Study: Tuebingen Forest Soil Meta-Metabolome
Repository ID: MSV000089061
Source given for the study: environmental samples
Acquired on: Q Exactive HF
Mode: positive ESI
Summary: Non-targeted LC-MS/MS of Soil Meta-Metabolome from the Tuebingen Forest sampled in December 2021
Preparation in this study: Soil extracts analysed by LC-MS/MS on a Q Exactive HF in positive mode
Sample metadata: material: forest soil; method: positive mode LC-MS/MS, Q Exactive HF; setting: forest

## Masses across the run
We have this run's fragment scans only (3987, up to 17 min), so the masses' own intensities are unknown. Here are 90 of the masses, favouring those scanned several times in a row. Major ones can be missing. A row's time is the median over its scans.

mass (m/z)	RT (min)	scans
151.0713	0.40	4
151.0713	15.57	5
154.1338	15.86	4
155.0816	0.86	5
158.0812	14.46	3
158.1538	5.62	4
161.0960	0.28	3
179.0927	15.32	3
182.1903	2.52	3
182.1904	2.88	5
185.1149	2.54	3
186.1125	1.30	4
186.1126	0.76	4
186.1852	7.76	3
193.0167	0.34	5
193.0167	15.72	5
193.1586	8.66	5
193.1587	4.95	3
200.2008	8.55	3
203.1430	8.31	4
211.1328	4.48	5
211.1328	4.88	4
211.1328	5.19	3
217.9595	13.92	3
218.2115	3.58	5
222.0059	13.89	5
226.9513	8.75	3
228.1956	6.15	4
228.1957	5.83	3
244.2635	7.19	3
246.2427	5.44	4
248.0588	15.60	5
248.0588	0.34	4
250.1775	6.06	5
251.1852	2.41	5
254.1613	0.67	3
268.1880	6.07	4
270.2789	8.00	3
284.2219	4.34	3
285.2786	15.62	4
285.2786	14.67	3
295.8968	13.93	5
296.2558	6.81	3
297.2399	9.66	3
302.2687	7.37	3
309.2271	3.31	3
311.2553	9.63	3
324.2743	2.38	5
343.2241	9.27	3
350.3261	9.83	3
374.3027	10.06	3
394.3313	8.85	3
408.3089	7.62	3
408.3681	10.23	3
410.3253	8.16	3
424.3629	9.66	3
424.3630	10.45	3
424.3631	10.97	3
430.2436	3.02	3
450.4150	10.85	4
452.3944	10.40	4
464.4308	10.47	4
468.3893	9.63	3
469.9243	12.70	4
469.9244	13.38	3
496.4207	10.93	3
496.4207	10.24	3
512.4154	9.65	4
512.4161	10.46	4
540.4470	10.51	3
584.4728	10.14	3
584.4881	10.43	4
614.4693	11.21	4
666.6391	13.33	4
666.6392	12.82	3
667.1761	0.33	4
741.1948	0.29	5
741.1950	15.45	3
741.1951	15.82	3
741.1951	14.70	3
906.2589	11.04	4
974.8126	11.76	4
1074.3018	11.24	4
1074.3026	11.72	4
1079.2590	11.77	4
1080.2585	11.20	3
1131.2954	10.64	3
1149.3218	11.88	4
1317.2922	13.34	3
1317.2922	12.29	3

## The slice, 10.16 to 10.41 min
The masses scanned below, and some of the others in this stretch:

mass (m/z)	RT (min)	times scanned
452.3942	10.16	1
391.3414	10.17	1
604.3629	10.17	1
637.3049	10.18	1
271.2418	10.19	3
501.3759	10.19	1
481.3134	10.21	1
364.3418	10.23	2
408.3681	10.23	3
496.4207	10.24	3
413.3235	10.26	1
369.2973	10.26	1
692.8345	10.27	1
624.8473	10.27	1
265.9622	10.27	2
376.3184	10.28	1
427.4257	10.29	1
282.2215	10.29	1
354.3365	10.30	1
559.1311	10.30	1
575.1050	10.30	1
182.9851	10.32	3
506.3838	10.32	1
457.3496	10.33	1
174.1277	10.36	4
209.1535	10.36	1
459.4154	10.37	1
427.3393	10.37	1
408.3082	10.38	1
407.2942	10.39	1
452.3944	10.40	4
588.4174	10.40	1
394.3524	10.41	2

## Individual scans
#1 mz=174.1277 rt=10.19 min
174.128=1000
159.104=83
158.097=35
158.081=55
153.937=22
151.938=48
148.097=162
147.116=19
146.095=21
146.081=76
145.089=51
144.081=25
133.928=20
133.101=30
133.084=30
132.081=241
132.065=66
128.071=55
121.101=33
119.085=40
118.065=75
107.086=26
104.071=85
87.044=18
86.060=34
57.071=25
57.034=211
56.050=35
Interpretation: Tentative composition C12H16N+.

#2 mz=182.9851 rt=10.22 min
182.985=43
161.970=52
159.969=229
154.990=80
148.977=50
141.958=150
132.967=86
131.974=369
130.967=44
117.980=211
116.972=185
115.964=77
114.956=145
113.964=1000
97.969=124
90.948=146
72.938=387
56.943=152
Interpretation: Reads as inorganic or metal-containing ion.

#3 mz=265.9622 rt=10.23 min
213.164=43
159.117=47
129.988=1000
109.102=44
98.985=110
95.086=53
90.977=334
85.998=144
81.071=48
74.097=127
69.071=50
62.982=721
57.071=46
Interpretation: Reads as inorganic or metal-containing ion.

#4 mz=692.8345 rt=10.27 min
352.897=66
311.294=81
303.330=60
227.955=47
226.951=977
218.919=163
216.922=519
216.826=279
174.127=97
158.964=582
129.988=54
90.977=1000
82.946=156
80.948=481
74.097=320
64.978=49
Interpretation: Reads as inorganic or metal-containing ion.

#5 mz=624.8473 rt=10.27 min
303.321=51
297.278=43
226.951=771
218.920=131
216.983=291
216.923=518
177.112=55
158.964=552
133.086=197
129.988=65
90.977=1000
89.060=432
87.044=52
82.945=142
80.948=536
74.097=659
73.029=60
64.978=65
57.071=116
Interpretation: Reads as inorganic or metal-containing ion.

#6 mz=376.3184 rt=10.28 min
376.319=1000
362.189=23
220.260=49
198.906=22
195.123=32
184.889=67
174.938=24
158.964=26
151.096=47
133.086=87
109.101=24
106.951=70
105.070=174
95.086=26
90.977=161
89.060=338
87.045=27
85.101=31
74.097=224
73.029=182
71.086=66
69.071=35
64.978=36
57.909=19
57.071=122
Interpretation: Tentative composition C22H43NNaO2+. Another ion of the same compound would help confirm this.
Peaks: 57.071 C4H9+; 69.071 C5H9+; 71.086 C5H11+; 73.029 C3H5O2+; 74.097 C4H12N+; 85.101 C6H13+; 87.045 C4H7O2+; 95.086 C7H11+; 105.070 C8H9+; 109.101 C8H13+; 376.319 precursor

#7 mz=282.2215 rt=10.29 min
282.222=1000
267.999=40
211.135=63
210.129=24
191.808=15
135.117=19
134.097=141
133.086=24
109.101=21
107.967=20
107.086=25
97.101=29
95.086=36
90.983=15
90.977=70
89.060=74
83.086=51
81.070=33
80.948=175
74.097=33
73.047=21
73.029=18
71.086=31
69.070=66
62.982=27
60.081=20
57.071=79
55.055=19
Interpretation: Likely formula C20H27N ([M+H]+, ion C20H28N+). A better scan would help confirm this.
Peaks: 55.055 C4H7+; 57.071 C4H9+; 60.081 C3H10N+; 69.070 C5H9+; 71.086 C5H11+; 74.097 C4H12N+; 81.070 C6H9+; 83.086 C6H11+; 95.086 C7H11+; 97.101 C7H13+; 107.086 C8H11+; 109.101 C8H13+; 134.097 C9H12N+; 135.117 C10H15+; 210.129 C15H16N+ (loss of C5H12); 282.222 precursor

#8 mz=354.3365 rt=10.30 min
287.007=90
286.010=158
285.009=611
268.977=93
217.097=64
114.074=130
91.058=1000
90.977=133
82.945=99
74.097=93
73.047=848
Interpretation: The ion is C22H44NO2+. A better scan would help confirm this. Much of the strong signal is not assigned to this ion.

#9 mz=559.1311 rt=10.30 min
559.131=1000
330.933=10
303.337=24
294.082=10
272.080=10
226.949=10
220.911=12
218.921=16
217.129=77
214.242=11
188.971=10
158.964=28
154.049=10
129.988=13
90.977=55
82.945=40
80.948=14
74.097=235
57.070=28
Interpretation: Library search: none. No formula scored well. Small ions: 74.097 C4H12N+, 57.070 C4H9+.

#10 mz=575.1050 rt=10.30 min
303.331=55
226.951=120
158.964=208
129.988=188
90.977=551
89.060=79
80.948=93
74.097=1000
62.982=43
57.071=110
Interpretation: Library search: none. No formula scored well. Small ions: 89.060 C4H9O2+, 74.097 C4H12N+.

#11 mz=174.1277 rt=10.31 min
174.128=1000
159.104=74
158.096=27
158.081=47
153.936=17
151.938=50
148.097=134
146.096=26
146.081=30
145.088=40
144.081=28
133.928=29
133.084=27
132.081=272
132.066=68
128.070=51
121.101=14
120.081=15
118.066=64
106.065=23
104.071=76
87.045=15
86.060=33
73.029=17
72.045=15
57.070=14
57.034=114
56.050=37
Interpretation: Tentative composition C12H16N+.

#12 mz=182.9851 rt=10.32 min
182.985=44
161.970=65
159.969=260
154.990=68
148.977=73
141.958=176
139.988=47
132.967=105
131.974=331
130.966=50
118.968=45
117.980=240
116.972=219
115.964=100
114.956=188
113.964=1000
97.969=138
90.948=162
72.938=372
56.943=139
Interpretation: Reads as inorganic or metal-containing ion.

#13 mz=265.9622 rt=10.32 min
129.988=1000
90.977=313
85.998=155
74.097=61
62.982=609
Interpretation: Reads as inorganic or metal-containing ion.

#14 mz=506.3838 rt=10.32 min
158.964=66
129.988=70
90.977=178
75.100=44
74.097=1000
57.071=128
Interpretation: Tentative composition C30H52NO5+.
Peaks: 57.071 C4H9+; 74.097 C4H12N+

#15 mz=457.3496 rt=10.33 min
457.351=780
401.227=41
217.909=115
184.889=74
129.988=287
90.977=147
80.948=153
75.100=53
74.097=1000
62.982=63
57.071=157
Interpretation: The ion is C24H50NaO6+. Another ion of the same compound would help confirm this. Much of the strong signal is not assigned to this ion.

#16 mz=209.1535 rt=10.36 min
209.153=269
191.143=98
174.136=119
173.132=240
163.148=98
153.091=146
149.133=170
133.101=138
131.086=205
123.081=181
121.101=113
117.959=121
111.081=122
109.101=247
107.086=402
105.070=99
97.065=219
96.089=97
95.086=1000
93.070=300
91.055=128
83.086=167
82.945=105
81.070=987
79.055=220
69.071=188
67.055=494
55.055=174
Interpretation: The ion is C13H21O2+.
Peaks: 55.055 C4H7+; 67.055 C5H7+; 69.071 C5H9+; 79.055 C6H7+; 81.070 C6H9+; 83.086 C6H11+; 91.055 C7H7+; 93.070 C7H9+; 95.086 C7H11+; 97.065 C6H9O+; 105.070 C8H9+; 107.086 C8H11+; 109.101 C8H13+; 111.081 C7H11O+ (loss of C6H10O); 121.101 C9H13+ (loss of C4H8O2); 123.081 C8H11O+ (loss of C5H10O); 131.086 C10H11+; 133.101 C10H13+ (loss of C3H8O2); 149.133 C11H17+ (loss of C2H4O2); 153.091 C9H13O2+ (loss of C4H8); 163.148 C12H19+ (loss of CH2O2); 173.132 C13H17+ (loss of 2 H2O); 191.143 C13H19O+ (loss of H2O); 209.153 precursor

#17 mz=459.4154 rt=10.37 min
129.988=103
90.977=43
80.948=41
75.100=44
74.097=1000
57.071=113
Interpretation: Tentative composition C26H55N2O4+.
Peaks: 57.071 C4H9+; 74.097 C4H12N+

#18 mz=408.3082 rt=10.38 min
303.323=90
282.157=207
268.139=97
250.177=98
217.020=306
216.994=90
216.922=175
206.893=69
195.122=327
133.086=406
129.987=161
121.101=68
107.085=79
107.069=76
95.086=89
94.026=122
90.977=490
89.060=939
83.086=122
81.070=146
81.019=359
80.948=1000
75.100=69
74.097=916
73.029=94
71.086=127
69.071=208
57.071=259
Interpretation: Likely formula C22H43NO4 ([M+Na]+, ion C22H43NNaO4+).
Peaks: 57.071 C4H9+; 69.071 C5H9+; 71.086 C5H11+; 73.029 C3H5O2+; 74.097 C4H12N+; 81.070 C6H9+; 83.086 C6H11+; 94.026 C3H5NNaO+; 95.086 C7H11+; 107.085 C8H11+; 121.101 C9H13+

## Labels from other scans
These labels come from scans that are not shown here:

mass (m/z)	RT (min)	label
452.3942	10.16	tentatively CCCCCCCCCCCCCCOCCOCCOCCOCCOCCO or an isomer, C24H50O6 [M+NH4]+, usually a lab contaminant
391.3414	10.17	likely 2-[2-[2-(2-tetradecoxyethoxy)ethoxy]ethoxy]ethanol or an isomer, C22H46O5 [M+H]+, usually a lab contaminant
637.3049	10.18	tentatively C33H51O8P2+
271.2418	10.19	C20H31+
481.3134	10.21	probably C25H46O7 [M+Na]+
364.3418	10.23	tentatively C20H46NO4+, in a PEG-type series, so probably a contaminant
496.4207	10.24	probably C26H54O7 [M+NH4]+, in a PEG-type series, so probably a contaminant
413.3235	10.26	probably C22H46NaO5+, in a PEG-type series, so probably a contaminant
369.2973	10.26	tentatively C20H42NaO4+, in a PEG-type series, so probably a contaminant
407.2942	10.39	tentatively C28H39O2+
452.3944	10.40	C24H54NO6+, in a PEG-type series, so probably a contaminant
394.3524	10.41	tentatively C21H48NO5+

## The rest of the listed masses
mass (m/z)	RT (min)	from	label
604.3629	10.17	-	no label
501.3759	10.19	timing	probably [M+Na]+ of the molecule that gives 496.4207 (C26H54O7), in a PEG-type series, so probably a contaminant
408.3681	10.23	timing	probably [M+NH4]+ of the molecule that gives 391.3414 (C22H46O5), usually a lab contaminant
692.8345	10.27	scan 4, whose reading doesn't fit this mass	no label
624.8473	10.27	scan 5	probably an inorganic or metal-containing ion
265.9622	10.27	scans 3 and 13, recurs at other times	probably an inorganic or metal-containing ion (perhaps background, or a peak's tail)
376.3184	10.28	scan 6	tentatively C22H43NNaO2+
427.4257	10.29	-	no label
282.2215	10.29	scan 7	probably C20H27N [M+H]+
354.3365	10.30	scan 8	probably C22H44NO2+ (the spectrum may be mixed)
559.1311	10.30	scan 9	no label
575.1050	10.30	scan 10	no label
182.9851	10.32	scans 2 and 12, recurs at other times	probably an inorganic or metal-containing ion (perhaps background, or a peak's tail)
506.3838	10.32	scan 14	tentatively C30H52NO5+
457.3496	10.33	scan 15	probably C24H50NaO6+ (the spectrum may be mixed), in a PEG-type series, so probably a contaminant
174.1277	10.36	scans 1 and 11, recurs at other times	tentatively C12H16N+ (perhaps background, or a peak's tail)
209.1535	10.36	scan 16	C13H21O2+
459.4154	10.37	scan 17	tentatively C26H55N2O4+
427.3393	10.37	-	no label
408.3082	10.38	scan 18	probably C22H43NO4 [M+Na]+
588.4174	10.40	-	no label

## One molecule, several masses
- At 10.17 min, 2 masses probably come from one molecule, likely 2-[2-[2-(2-tetradecoxyethoxy)ethoxy]ethoxy]ethanol or an isomer (C22H46O5), usually a lab contaminant: 391.3414 [M+H]+ and 408.3681 [M+NH4]+.
- At 10.24 min, 2 masses probably come from one molecule, C26H54O7, in a PEG-type series, so probably a contaminant: 496.4207 [M+NH4]+ and 501.3759 [M+Na]+.